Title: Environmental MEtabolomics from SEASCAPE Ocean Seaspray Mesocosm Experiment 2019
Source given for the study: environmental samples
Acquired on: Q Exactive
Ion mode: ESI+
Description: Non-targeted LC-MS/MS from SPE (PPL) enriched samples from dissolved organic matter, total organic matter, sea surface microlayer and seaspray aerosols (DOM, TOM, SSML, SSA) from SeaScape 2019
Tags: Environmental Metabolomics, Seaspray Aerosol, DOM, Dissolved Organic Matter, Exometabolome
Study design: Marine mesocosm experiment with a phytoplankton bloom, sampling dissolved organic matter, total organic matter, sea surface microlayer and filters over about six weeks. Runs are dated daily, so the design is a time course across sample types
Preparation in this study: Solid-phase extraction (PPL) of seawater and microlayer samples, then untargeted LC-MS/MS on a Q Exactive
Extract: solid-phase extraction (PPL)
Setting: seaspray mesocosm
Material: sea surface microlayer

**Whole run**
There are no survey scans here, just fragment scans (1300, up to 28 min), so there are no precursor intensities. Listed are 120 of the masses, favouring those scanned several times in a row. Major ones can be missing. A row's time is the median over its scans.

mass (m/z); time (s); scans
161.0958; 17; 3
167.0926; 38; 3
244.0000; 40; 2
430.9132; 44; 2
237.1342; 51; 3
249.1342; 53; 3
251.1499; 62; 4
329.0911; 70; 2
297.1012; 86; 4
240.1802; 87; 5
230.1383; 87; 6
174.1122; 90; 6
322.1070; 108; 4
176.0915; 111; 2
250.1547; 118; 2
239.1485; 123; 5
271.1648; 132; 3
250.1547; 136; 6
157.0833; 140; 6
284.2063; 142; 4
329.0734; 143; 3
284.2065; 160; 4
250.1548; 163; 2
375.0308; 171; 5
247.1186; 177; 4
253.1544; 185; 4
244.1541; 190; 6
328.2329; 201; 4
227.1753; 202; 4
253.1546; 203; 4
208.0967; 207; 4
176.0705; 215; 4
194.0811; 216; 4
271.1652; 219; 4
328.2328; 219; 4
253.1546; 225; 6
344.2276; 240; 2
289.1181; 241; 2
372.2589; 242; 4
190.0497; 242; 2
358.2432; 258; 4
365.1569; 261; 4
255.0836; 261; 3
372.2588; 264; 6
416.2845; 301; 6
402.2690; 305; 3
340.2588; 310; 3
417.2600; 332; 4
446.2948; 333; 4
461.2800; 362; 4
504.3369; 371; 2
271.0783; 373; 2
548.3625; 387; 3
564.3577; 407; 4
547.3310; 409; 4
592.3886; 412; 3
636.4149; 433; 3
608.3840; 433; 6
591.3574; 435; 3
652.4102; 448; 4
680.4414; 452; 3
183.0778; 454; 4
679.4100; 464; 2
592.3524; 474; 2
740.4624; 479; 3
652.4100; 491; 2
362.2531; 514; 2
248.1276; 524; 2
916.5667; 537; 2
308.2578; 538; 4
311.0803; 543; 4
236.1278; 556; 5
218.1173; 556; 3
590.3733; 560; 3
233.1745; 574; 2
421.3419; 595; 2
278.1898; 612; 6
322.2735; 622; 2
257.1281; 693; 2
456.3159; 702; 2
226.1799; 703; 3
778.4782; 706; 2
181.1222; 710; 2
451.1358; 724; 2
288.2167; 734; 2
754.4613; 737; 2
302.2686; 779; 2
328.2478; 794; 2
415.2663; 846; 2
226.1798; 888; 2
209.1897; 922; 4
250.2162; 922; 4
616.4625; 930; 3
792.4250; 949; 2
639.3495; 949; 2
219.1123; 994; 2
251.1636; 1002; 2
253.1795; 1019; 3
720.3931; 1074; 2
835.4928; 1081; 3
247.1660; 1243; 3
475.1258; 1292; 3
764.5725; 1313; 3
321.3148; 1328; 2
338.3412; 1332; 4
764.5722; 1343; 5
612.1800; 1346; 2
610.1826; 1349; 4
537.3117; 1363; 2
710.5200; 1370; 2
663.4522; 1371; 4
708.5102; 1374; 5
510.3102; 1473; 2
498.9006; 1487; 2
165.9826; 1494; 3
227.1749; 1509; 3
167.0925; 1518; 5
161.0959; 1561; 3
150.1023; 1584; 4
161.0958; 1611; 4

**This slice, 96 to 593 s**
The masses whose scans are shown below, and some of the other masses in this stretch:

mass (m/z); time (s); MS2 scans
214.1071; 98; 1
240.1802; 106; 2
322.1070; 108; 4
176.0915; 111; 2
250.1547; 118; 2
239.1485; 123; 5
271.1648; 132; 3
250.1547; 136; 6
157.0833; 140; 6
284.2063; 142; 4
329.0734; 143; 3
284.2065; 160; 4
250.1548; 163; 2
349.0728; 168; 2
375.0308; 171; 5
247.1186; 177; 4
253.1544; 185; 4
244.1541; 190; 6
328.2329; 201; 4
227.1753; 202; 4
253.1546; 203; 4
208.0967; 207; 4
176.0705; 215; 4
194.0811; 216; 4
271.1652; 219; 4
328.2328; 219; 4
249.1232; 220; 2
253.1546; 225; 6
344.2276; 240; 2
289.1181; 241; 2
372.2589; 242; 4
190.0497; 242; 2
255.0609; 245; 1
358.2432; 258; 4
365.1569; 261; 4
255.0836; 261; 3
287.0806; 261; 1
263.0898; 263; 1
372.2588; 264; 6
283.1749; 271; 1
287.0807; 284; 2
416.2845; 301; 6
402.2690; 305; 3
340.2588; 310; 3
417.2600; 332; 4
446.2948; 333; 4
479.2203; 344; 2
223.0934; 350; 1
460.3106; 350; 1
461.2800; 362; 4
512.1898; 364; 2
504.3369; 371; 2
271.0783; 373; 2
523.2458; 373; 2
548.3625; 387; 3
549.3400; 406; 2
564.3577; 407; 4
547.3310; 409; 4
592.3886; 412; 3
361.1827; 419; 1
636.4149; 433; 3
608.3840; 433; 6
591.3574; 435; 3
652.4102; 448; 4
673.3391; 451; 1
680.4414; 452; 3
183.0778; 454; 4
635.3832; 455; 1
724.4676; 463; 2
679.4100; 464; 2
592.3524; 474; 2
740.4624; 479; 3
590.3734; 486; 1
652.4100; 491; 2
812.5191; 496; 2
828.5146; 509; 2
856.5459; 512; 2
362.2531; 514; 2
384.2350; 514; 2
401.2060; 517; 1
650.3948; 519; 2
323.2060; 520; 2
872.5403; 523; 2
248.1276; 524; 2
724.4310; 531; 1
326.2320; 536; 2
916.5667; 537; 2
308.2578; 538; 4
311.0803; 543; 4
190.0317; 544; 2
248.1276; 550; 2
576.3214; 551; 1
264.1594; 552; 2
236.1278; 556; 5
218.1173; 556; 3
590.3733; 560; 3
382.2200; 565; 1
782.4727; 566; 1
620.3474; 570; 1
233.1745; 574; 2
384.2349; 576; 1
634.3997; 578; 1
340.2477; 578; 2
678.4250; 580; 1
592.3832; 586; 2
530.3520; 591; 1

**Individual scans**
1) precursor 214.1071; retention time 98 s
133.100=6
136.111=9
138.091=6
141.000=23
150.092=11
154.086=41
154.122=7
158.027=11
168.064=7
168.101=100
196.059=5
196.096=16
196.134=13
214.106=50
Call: [M+H]+ of C10H15NO4; a weak lead is kainic acid, C=C(C)C1CNC(C(=O)O)C1CC(=O)O or something close to it. Likely class: Carboxylic acids and derivatives.
Candidates for C10H15NO4 [M+H]+, with the chance of each:
  kainic acid, C=C(C)C1CNC(C(=O)O)C1CC(=O)O, p=0.47
  CC1(C)OC(=O)CC2C(C(=O)O)NCC21, p=0.19
  not listed, p=0.34
Peak assignments:
  136.111 = C9H14N+ (CH2O4 lost)
  138.091 = C8H12NO+ (C2H4O3 lost)
  150.092 = C9H12NO+ (CH2O2 + H2O lost)
  154.086 = C8H12NO2+ (C2H4O2 lost)
  168.064 = C8H10NO3+ (C2H6O lost)
  168.101 = C9H14NO2+ (CH2O2 lost)
  196.096 = C10H14NO3+ (H2O lost)
  214.106 = C10H16NO4+ precursor

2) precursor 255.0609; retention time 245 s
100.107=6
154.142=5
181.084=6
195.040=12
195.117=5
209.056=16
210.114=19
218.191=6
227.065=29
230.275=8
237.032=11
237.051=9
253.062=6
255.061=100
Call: Tentative composition C10H11N2O6+. This scan alone may not settle the call.

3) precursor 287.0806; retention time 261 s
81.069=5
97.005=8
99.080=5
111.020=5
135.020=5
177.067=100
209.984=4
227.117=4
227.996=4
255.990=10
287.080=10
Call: Likely CCC1(COP(C)(=O)OC)COP(C)(=O)OC1 (C9H20O6P2, [M+H]+).
Candidates for C9H20O6P2 [M+H]+, with the chance of each:
  CCC1(COP(C)(=O)OC)COP(C)(=O)OC1, p=0.76
  not listed, p=0.24
Peak assignments:
  81.069 = C6H9+
  97.005 = CH6O3P+
  99.080 = C6H11O+
  111.020 = C2H8O3P+
  135.020 = C4H8O3P+
  177.067 = C7H14O3P+
  287.080 = C9H21O6P2+ precursor

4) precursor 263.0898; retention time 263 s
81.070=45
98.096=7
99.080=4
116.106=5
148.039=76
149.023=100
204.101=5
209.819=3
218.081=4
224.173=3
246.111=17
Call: Fragments with one fitting formula: 98.096 C6H12N+, 81.070 C6H9+.

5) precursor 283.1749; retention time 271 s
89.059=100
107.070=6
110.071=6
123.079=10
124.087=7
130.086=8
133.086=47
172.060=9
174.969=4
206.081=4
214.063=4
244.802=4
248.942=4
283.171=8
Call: Likely Hexaethylene glycol, OCCOCCOCCOCCOCCOCCO or a close isomer (C12H26O7, [M+H]+).
Candidates for C12H26O7 [M+H]+, with the chance of each:
  Hexaethylene glycol, OCCOCCOCCOCCOCCOCCO, p=0.47
  not listed, p=0.53
Peak assignments:
  89.059 = C4H9O2+
  107.070 = C4H11O3+
  123.079 = C8H11O+
  133.086 = C6H13O3+

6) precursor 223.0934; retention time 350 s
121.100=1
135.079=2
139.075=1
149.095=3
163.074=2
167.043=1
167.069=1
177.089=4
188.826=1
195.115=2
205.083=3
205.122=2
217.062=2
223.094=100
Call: Tentative composition C10H16NaO4+.

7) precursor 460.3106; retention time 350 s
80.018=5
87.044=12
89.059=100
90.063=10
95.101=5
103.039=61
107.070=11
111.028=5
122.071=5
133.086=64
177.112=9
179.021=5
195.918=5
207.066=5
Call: Tentative composition C20H46NO10+.
Peak assignments:
  87.044 = C4H7O2+
  89.059 = C4H9O2+
  103.039 = C4H7O3+
  107.070 = C4H11O3+
  111.028 = C2H7O5+
  133.086 = C6H13O3+
  177.112 = C8H17O4+

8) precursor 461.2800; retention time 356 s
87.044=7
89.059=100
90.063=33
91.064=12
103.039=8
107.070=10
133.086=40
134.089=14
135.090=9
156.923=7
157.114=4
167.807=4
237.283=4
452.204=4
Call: Fragments with one fitting formula: 133.086 C6H13O3+, 107.070 C4H11O3+, 103.039 C4H7O3+, 89.059 C4H9O2+, 87.044 C4H7O2+. Often a marker: 133.086 (polyethylene glycol unit), 89.059 (polyethylene glycol unit); isomers are possible.

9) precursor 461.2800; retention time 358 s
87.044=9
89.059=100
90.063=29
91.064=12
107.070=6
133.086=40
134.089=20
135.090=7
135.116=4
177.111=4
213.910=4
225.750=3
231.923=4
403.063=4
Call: Fragments with one fitting formula: 133.086 C6H13O3+, 107.070 C4H11O3+, 89.059 C4H9O2+, 87.044 C4H7O2+. Often a marker: 133.086 (polyethylene glycol unit), 89.059 (polyethylene glycol unit); isomers are possible.

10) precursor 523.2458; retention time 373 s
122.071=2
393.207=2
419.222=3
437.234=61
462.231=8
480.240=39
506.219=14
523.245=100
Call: Tentative formulas, best first: C26H39N2O7S+, score 0.52. If right, neutral C26H35NO7S, [M+NH4]+. If C26H39N2O7S+: assigned product ions: 506.219 C26H36NO7S+, 480.240 C25H38NO6S+, 462.231 C25H36NO5S+, 437.234 C24H37O5S+, 393.207 C22H33O4S+. Losses from the precursor: NH3 to 506.219, HNCO to 480.240.

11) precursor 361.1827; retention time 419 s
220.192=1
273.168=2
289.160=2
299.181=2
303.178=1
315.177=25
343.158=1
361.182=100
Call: Likely formula C15H30O8 ([M+Na]+, ion C15H30NaO8+).
Candidates for C15H30O8 [M+Na]+, with the chance of each:
  CCOCCOCCOCCOCCOCCOCCC(=O)O, p=0.15
  not listed, p=0.85
Peak assignments:
  289.160 = C12H26NaO6+ (C3H4O2 lost)
  299.181 = C14H28NaO5+ (CH2O3 lost)
  315.177 = C14H28NaO6+ (CH2O2 lost)
  361.182 = C15H30NaO8+ precursor

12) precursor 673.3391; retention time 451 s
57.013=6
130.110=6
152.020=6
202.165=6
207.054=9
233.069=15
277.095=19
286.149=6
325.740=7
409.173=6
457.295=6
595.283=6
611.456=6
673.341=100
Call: Tentative composition C28H58KO15+. Another ion of the same compound would help confirm this.

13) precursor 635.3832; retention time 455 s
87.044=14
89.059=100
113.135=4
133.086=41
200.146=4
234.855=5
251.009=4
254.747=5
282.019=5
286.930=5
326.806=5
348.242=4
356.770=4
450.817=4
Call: Likely HO-PEG14-OH, OCCOCCOCCOCCOCCOCCOCCOCCOCCOCCOCCOCCOCCOCCO (C28H58O15, [M+H]+). This scan alone may not settle the call.
Candidates for C28H58O15 [M+H]+, with the chance of each:
  HO-PEG14-OH, OCCOCCOCCOCCOCCOCCOCCOCCOCCOCCOCCOCCOCCOCCO, p=0.73
  not listed, p=0.27
Peak assignments:
  87.044 = C4H7O2+
  89.059 = C4H9O2+
  133.086 = C6H13O3+

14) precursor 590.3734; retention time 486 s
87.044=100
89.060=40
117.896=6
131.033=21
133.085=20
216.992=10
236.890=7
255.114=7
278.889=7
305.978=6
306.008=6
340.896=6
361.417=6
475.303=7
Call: Likely formula C26H52O13 ([M+NH4]+, ion C26H56NO13+). This scan alone may not settle the call.
Candidates, with the chance of each:
  CC(C)(C)OC(=O)COCCOCCOCCOCCOCCOCCOCCOCCOCCOCCO as [M+NH4]+, p=0.17
  NCCOCCOCCOCCOCCOCCOCCOCCOCCOCCOCCOCCOCCO as [M+H]+, p=0.07
  CCOCCOCCOCCOCCOCCOCCOCCOCCOCCOCCOCCC(=O)OC as [M+NH4]+, p=0.04
  OCCOCCOCCOCCOCCOCCNCCOCCOCCOCCOCCOCCOCCO as [M+H]+, p=0.03
  C1COCCOCCOCCOCCOCCOCCOCCOCCOCCOCCOCCOCCO1 as [M+NH4]+, p=0.03
  not listed, p=0.66
Peak assignments:
  87.044 = C4H7O2+
  89.060 = C4H9O2+
  131.033 = C5H7O4+
  133.085 = C6H13O3+

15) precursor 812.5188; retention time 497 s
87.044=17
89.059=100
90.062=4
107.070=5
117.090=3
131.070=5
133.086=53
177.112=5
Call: Likely formula C36H74O18 ([M+NH4]+, ion C36H78NO18+).
Peak assignments:
  87.044 = C4H7O2+
  89.059 = C4H9O2+
  107.070 = C4H11O3+
  131.070 = C6H11O3+
  133.086 = C6H13O3+
  177.112 = C8H17O4+

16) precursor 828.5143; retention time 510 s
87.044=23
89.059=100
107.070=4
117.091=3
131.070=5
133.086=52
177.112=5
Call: Likely OCCOCCOCCOCCOCCOCCOCCOCCOCCOCCOCCOCCOCCOCCOCCOCCOCCOCCO (C36H74O19, [M+NH4]+). Likely class: Organooxygen compounds.
Candidates for C36H74O19 [M+NH4]+, with the chance of each:
  OCCOCCOCCOCCOCCOCCOCCOCCOCCOCCOCCOCCOCCOCCOCCOCCOCCOCCO, p=0.70
  not listed, p=0.30
Peak assignments:
  87.044 = C4H7O2+
  89.059 = C4H9O2+
  107.070 = C4H11O3+
  131.070 = C6H11O3+
  133.086 = C6H13O3+
  177.112 = C8H17O4+

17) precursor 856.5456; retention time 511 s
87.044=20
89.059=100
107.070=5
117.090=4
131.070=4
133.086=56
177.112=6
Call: Tentative composition C38H82NO19+. Likely class: Organooxygen compounds.
Candidates for C38H78O19 [M+NH4]+, with the chance of each:
  CCC(CO)(COCCOCCOCCOCCOCCOCCOCCOCCO)COCCOCCOCCOCCOCCOCCOCCOCCO (in silico), p=0.08
  OCCOCCOCCOCCOCCOCCOCCOCCOCCCCOCCOCCOCCOCCOCCOCCOCCOCCOCCO, p=0.04
  not listed, p=0.88
Peak assignments:
  87.044 = C4H7O2+
  89.059 = C4H9O2+
  107.070 = C4H11O3+
  117.090 = C6H13O2+
  131.070 = C6H11O3+
  133.086 = C6H13O3+
  177.112 = C8H17O4+

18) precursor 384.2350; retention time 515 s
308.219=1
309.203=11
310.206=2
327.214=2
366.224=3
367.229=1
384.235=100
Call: Likely formula C18H35NO6 ([M+Na]+, ion C18H35NNaO6+).
Candidates for C18H35NO6 [M+Na]+, with the chance of each:
  O=C(O)CNC(=O)CCCCCCCC(O)C(O)CCCCCCO (in silico), p=0.20
  not listed, p=0.80
Peak assignments:
  308.219 = C16H31NNaO3+ (C2H4O3 lost)
  309.203 = C16H30NaO4+ (C2H5NO2 lost)
  327.214 = C16H32NaO5+ (C2H3NO lost)
  366.224 = C18H33NNaO5+ (H2O lost)
  384.235 = C18H35NNaO6+ precursor

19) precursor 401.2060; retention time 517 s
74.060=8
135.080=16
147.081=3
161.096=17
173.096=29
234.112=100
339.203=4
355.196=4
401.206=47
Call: Likely formula C22H28N2O5 ([M+H]+, ion C22H29N2O5+).
Candidates for C22H28N2O5 [M+H]+, with the chance of each:
  CC(Cc1ccc(OCC2CNC(=O)O2)cc1)NCC(O)COc1ccccc1 (in silico), p=0.20
  not listed, p=0.80
Peak assignments:
  74.060 = C3H8NO+
  135.080 = C9H11O+
  161.096 = C11H13O+
  173.096 = C12H13O+
  234.112 = C13H16NO3+
  401.206 = C22H29N2O5+ precursor

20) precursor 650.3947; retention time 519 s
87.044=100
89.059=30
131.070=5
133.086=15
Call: Likely CC(=O)OCCOCCOCCOCCOCCOCCOCCOCCOCCOCCOCCOCCOCCO (C28H56O15, [M+NH4]+).
Candidates for C28H56O15 [M+NH4]+, with the chance of each:
  CC(=O)OCCOCCOCCOCCOCCOCCOCCOCCOCCOCCOCCOCCOCCO, p=0.75
  not listed, p=0.25
Peak assignments:
  87.044 = C4H7O2+
  89.059 = C4H9O2+
  131.070 = C6H11O3+
  133.086 = C6H13O3+

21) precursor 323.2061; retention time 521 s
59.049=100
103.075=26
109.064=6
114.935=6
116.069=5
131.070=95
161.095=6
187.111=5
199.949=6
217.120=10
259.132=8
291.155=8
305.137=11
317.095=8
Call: Likely formula C15H30O7 ([M+H]+, ion C15H31O7+). This scan alone may not settle the call.
Peak assignments:
  59.049 = C3H7O+
  103.075 = C5H11O2+
  109.064 = C7H9O+
  131.070 = C6H11O3+
  161.095 = C11H13O+

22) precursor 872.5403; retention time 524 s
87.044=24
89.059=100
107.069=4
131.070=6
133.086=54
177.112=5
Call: Likely OCCOCCOCCOCCOCCOCCOCCOCCOCCOCCOCCOCCOCCOCCOCCOCCOCCOCCOCCO (C38H78O20, [M+NH4]+).
Candidates for C38H78O20 [M+NH4]+, with the chance of each:
  OCCOCCOCCOCCOCCOCCOCCOCCOCCOCCOCCOCCOCCOCCOCCOCCOCCOCCOCCO, p=0.73
  not listed, p=0.27
Peak assignments:
  87.044 = C4H7O2+
  89.059 = C4H9O2+
  107.069 = C4H11O3+
  131.070 = C6H11O3+
  133.086 = C6H13O3+
  177.112 = C8H17O4+

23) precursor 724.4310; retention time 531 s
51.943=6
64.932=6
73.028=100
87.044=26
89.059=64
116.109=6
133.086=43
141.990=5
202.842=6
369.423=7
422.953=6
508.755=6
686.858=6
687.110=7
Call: Likely formula C31H62O17 ([M+NH4]+, ion C31H66NO17+). This scan alone may not settle the call.
Peak assignments:
  73.028 = C3H5O2+
  87.044 = C4H7O2+
  89.059 = C4H9O2+
  133.086 = C6H13O3+

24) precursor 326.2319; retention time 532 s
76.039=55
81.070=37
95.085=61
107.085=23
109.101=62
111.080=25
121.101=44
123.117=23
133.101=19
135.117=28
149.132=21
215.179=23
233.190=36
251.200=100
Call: A weak lead: FA 16:2;O amide of glycine, C18H31NO4, [M+H]+.
Peak assignments:
  76.039 = C2H6NO2+
  81.070 = C6H9+
  95.085 = C7H11+
  107.085 = C8H11+
  109.101 = C8H13+
  111.080 = C7H11O+
  121.101 = C9H13+
  123.117 = C9H15+
  133.101 = C10H13+
  135.117 = C10H15+
  149.132 = C11H17+
  215.179 = C16H23+
  233.190 = C16H25O+ (C2H7NO3 lost)
  251.200 = C16H27O2+ (C2H5NO2 lost)

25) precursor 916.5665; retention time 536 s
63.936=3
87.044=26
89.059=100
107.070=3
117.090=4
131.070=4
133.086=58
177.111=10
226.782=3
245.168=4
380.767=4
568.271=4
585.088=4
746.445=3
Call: Likely OCCOCCOCCOCCOCCOCCOCCOCCOCCOCCOCCOCCOCCOCCOCCOCCOCCOCCOCCOCCO (C40H82O21, [M+NH4]+). Likely class: Organooxygen compounds.
Candidates for C40H82O21 [M+NH4]+, with the chance of each:
  OCCOCCOCCOCCOCCOCCOCCOCCOCCOCCOCCOCCOCCOCCOCCOCCOCCOCCOCCOCCO, p=0.75
  not listed, p=0.25
Peak assignments:
  87.044 = C4H7O2+
  89.059 = C4H9O2+
  133.086 = C6H13O3+
  177.111 = C8H17O4+

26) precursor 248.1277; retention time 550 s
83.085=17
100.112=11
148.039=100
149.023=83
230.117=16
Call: Likely 2-(cyclohexylcarbamoyl)benzoic acid, O=C(O)c1ccccc1C(=O)NC1CCCCC1 (C14H17NO3, [M+H]+).
Candidates for C14H17NO3 [M+H]+, with the chance of each:
  2-(cyclohexylcarbamoyl)benzoic acid, O=C(O)c1ccccc1C(=O)NC1CCCCC1, p=0.76
  not listed, p=0.24
Peak assignments:
  83.085 = C6H11+
  100.112 = C6H14N+
  148.039 = C8H6NO2+
  149.023 = C8H5O3+ (C6H13N lost)
  230.117 = C14H16NO2+ (H2O lost)

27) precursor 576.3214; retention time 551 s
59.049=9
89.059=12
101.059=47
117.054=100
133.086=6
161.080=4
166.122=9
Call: Tentatively COC(=O)COCCOCCOCCOCCOCCOCCOCCOCCOCCOCC(=O)OC (C24H46O14, [M+NH4]+). This scan alone may not settle the call.
Candidates for C24H46O14 [M+NH4]+, with the chance of each:
  COC(=O)COCCOCCOCCOCCOCCOCCOCCOCCOCCOCC(=O)OC, p=0.51
  O=C(O)CCOCCOCCOCCOCCOCCOCCOCCOCCOCCOCCC(=O)O, p=0.06
  not listed, p=0.43
Peak assignments:
  59.049 = C3H7O+
  89.059 = C4H9O2+
  101.059 = C5H9O2+
  117.054 = C5H9O3+
  133.086 = C6H13O3+
  161.080 = C7H13O4+
  166.122 = C10H16NO+

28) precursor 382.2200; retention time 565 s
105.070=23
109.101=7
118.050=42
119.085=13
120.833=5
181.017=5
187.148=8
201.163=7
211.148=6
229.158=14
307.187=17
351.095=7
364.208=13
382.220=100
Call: Tentative formulas, best first: C18H33NNaO6+, score 0.09. Losses from the precursor: H2O to 364.208, C2H5NO2 to 307.187. Fragments with one fitting formula: 119.085 C9H11+, 118.050 C4H8NO3+, 109.101 C8H13+, 105.070 C8H9+.

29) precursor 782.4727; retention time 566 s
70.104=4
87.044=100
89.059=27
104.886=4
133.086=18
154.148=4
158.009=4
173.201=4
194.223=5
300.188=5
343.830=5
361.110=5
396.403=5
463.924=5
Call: Fragments with one fitting formula: 133.086 C6H13O3+, 89.059 C4H9O2+, 87.044 C4H7O2+. Often a marker: 133.086 (polyethylene glycol unit), 89.059 (polyethylene glycol unit); isomers are possible.

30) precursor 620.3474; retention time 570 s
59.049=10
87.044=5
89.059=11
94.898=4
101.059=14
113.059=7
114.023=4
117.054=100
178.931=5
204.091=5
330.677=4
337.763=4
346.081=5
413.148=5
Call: Likely formula C26H50O15 ([M+NH4]+, ion C26H54NO15+).
Candidates for C26H50O15 [M+NH4]+, with the chance of each:
  O=C(O)CCOCCOCCOCCOCCOCCOCCOCCOCCOCCOCCOCCC(=O)O, p=0.44
  COC(=O)COCCOCCOCCOCCOCCOCCOCCOCCOCCOCCOCCC(=O)O, p=0.05
  COCC1OC(OC(CO)C(OC)C(CO)OC2OC(COC)C(OC)C(OC)C2OC)C(OC)C(OC)C1OC, p=0.04
  not listed, p=0.47
Peak assignments:
  59.049 = C3H7O+
  87.044 = C4H7O2+
  89.059 = C4H9O2+
  101.059 = C5H9O2+
  113.059 = C6H9O2+
  117.054 = C5H9O3+

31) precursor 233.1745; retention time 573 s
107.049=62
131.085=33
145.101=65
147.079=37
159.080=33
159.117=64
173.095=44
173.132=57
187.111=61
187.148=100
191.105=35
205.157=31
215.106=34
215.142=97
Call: Tentative composition C12H25O4+. This spectrum alone may not be enough to confirm it.

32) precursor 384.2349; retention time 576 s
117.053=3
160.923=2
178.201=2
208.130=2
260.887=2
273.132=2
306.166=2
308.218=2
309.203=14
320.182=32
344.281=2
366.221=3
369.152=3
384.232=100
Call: Losses from the precursor: C2H5NO2 to 309.203.

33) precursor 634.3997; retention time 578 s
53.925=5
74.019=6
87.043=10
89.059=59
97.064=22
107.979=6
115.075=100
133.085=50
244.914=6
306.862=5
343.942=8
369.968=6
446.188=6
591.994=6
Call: Likely formula C28H56O14 ([M+NH4]+, ion C28H60NO14+).
Candidates for C28H56O14 [M+NH4]+, with the chance of each:
  CCCC(=O)OCCOCCOCCOCCOCCOCCOCCOCCOCCOCCOCCOCCO, p=0.28
  O=C(O)CCCCCOCCOCCOCCOCCOCCOCCOCCOCCOCCOCCOCCO (in silico), p=0.04
  not listed, p=0.68
Peak assignments:
  87.043 = C4H7O2+
  89.059 = C4H9O2+
  97.064 = C6H9O+
  115.075 = C6H11O2+
  133.085 = C6H13O3+

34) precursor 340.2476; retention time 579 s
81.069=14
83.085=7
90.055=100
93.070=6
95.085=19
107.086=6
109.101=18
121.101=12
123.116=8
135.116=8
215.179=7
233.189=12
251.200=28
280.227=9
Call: A weak lead: FA 16:2;O amide of alanine, C19H33NO4, [M+H]+.
Peak assignments:
  81.069 = C6H9+
  83.085 = C6H11+
  90.055 = C3H8NO2+
  93.070 = C7H9+
  95.085 = C7H11+
  107.086 = C8H11+
  109.101 = C8H13+
  121.101 = C9H13+
  123.116 = C9H15+
  135.116 = C10H15+
  215.179 = C16H23+
  233.189 = C16H25O+
  251.200 = C16H27O2+ (C3H7NO2 lost)
  280.227 = C17H30NO2+ (C2H4O2 lost)

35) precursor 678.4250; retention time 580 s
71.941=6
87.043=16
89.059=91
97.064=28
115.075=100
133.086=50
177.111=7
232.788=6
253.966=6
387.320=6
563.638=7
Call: Likely formula C30H60O15 ([M+NH4]+, ion C30H64NO15+).
Candidates for C30H60O15 [M+NH4]+, with the chance of each:
  CC(C)(C)OC(=O)COCCOCCOCCOCCOCCOCCOCCOCCOCCOCCOCCOCCO, p=0.08
  C=COCCOCCOCCOCCOCCOCCOCCOCCOCCOCCOCCOCCOCCOCCO, p=0.06
  O=C(O)CCCCCOCCOCCOCCOCCOCCOCCOCCOCCOCCOCCOCCOCCO (in silico), p=0.03
  CCCC(=O)OCCOCCOCCOCCOCCOCCOCCOCCOCCOCCOCCOCCOCCO (in silico), p=0.03
  not listed, p=0.80
Peak assignments:
  87.043 = C4H7O2+
  89.059 = C4H9O2+
  97.064 = C6H9O+
  115.075 = C6H11O2+
  133.086 = C6H13O3+
  177.111 = C8H17O4+

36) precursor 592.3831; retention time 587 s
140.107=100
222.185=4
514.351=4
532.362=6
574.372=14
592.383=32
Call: The ion is C33H54NO8+.
Peak assignments:
  140.107 = C8H14NO+
  532.362 = C31H50NO6+ (C2H4O2 lost)
  574.372 = C33H52NO7+ (H2O lost)
  592.383 = C33H54NO8+ precursor

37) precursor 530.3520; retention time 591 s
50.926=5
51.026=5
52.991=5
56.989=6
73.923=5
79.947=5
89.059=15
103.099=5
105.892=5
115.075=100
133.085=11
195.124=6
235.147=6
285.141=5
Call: Likely formula C24H48O11 ([M+NH4]+, ion C24H52NO11+). This scan alone may not settle the call.
Candidates for C24H48O11 [M+NH4]+, with the chance of each:
  O=C(CCCCCCCO)OCCOCCOCCOCCOCCOCCOCCOCCO (in silico), p=0.16
  not listed, p=0.84
Peak assignments:
  89.059 = C4H9O2+
  115.075 = C6H11O2+
  133.085 = C6H13O3+
  235.147 = C18H19+

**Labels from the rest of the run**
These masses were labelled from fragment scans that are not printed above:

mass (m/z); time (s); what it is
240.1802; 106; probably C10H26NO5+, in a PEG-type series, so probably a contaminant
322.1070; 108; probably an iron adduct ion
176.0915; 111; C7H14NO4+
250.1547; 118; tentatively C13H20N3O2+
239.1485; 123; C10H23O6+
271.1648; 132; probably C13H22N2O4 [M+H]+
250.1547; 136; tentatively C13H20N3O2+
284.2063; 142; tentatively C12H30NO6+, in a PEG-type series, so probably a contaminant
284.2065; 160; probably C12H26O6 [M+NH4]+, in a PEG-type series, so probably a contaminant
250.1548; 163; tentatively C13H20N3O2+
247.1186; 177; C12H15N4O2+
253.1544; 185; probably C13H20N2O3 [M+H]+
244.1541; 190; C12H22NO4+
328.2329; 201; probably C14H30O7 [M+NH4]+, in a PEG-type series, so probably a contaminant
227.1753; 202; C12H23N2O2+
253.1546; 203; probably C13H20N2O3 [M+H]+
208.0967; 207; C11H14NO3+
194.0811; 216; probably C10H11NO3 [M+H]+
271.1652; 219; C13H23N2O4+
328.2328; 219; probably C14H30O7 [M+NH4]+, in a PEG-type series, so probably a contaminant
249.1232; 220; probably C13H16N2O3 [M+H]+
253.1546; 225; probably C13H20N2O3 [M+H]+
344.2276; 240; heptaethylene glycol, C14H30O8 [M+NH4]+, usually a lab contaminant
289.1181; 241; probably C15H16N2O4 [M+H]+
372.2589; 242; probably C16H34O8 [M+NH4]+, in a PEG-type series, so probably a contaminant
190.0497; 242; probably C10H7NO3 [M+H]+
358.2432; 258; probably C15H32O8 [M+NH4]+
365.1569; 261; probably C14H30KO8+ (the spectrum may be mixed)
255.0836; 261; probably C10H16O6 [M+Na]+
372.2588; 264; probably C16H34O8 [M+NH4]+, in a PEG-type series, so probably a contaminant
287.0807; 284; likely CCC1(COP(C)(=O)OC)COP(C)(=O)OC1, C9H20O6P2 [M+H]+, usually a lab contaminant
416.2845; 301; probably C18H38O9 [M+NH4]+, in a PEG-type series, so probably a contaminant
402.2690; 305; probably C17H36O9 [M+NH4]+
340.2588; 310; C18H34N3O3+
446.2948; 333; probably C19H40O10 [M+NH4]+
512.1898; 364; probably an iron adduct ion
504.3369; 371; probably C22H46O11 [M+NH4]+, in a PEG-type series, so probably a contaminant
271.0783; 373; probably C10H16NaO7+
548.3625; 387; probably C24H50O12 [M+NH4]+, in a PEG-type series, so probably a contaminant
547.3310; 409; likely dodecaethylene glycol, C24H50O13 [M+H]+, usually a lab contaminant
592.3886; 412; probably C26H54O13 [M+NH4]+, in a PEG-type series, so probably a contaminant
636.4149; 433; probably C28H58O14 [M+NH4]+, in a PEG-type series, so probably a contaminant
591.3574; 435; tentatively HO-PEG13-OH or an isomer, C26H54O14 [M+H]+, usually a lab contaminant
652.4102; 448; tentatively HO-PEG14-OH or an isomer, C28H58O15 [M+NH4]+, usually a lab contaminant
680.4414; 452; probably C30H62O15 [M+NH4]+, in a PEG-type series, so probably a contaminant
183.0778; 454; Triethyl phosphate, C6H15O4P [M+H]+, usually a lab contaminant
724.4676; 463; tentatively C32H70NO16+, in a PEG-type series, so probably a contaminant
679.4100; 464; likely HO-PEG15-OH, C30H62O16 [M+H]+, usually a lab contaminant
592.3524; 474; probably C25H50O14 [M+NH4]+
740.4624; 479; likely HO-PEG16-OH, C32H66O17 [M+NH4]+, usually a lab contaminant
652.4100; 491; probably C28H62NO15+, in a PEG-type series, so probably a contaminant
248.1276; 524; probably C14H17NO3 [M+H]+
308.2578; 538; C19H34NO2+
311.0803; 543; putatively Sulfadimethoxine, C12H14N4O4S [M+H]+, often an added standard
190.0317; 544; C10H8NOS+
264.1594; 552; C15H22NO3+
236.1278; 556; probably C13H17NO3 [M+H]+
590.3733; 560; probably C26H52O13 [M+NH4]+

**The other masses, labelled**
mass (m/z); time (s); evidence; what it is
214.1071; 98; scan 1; tentatively kainic acid or an isomer, C10H15NO4 [M+H]+
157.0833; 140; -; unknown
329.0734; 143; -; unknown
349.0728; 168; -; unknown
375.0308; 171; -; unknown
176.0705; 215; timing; probably [M+H-H2O]+ of the molecule that gives 194.0811 (C10H11NO3)
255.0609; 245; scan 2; tentatively C10H11N2O6+
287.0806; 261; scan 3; likely CCC1(COP(C)(=O)OC)COP(C)(=O)OC1, C9H20O6P2 [M+H]+, usually a lab contaminant
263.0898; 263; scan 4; unknown
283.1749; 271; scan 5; likely Hexaethylene glycol or an isomer, C12H26O7 [M+H]+, usually a lab contaminant
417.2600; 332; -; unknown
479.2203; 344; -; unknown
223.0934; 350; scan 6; tentatively C10H16NaO4+
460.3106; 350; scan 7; tentatively C20H46NO10+, in a PEG-type series, so probably a contaminant
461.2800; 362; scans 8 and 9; unknown
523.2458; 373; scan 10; unknown
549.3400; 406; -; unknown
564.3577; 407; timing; probably [M+NH4]+ of the molecule that gives 547.3310 (likely dodecaethylene glycol), usually a lab contaminant
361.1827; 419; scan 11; probably C15H30O8 [M+Na]+
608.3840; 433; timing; probably [M+NH4]+ of the molecule that gives 591.3574 (tentatively HO-PEG13-OH or an isomer), usually a lab contaminant
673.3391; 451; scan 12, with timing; probably [M+K]+ of the molecule that gives 635.3832 (likely HO-PEG14-OH), usually a lab contaminant
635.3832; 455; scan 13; likely HO-PEG14-OH, C28H58O15 [M+H]+, usually a lab contaminant
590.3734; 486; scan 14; probably C26H52O13 [M+NH4]+
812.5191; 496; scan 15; probably C36H74O18 [M+NH4]+, in a PEG-type series, so probably a contaminant
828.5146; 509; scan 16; likely OCCOCCOCCOCCOCCOCCOCCOCCOCCOCCOCCOCCOCCOCCOCCOCCOCCOCCO, C36H74O19 [M+NH4]+, usually a lab contaminant
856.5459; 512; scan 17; tentatively C38H82NO19+, in a PEG-type series, so probably a contaminant
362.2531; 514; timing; probably [M+H]+ of the molecule that gives 384.2350 (C18H35NO6)
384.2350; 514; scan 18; probably C18H35NO6 [M+Na]+
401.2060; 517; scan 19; probably C22H28N2O5 [M+H]+
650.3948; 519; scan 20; likely CC(=O)OCCOCCOCCOCCOCCOCCOCCOCCOCCOCCOCCOCCOCCO, C28H56O15 [M+NH4]+, usually a lab contaminant
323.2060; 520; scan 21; probably C15H30O7 [M+H]+
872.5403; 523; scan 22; likely OCCOCCOCCOCCOCCOCCOCCOCCOCCOCCOCCOCCOCCOCCOCCOCCOCCOCCOCCO, C38H78O20 [M+NH4]+, usually a lab contaminant
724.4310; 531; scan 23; probably C31H62O17 [M+NH4]+
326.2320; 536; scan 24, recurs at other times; tentatively FA 16:2;O amide of glycine, C18H31NO4 [M+H]+ (perhaps background, or a peak's tail)
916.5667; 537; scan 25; likely OCCOCCOCCOCCOCCOCCOCCOCCOCCOCCOCCOCCOCCOCCOCCOCCOCCOCCOCCOCCO, C40H82O21 [M+NH4]+, usually a lab contaminant
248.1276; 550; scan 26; likely 2-(cyclohexylcarbamoyl)benzoic acid, C14H17NO3 [M+H]+
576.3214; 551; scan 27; tentatively COC(=O)COCCOCCOCCOCCOCCOCCOCCOCCOCCOCC(=O)OC, C24H46O14 [M+NH4]+, usually a lab contaminant
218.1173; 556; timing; probably [M+H-H2O]+ of the molecule that gives 236.1278 (C13H17NO3)
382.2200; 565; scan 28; unknown
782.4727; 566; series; likely a PEG-type polymer or detergent, in a series with steps of C2H4O
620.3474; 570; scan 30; probably C26H50O15 [M+NH4]+
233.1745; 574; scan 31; tentatively C12H25O4+
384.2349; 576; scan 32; unknown
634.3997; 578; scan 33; probably C28H56O14 [M+NH4]+
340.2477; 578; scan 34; tentatively FA 16:2;O amide of alanine, C19H33NO4 [M+H]+
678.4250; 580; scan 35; probably C30H60O15 [M+NH4]+
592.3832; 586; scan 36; C33H54NO8+
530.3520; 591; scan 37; probably C24H48O11 [M+NH4]+

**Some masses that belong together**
- At 216 s, 2 masses probably come from one molecule, C10H11NO3: 194.0811 [M+H]+ and 176.0705 [M+H-H2O]+.
- At 409 s, 2 masses probably come from one molecule, likely dodecaethylene glycol (C24H50O13), usually a lab contaminant: 547.3310 [M+H]+ and 564.3577 [M+NH4]+.
- At 435 s, 2 masses probably come from one molecule, tentatively HO-PEG13-OH or an isomer (C26H54O14), usually a lab contaminant: 591.3574 [M+H]+ and 608.3840 [M+NH4]+.
- At 455 s, 2 masses probably come from one molecule, likely HO-PEG14-OH (C28H58O15), usually a lab contaminant: 635.3832 [M+H]+ and 673.3391 [M+K]+.
- At 514 s, 2 masses probably come from one molecule, C18H35NO6: 384.2350 [M+Na]+ and 362.2531 [M+H]+.
- At 556 s, 2 masses probably come from one molecule, C13H17NO3: 236.1278 [M+H]+ and 218.1173 [M+H-H2O]+.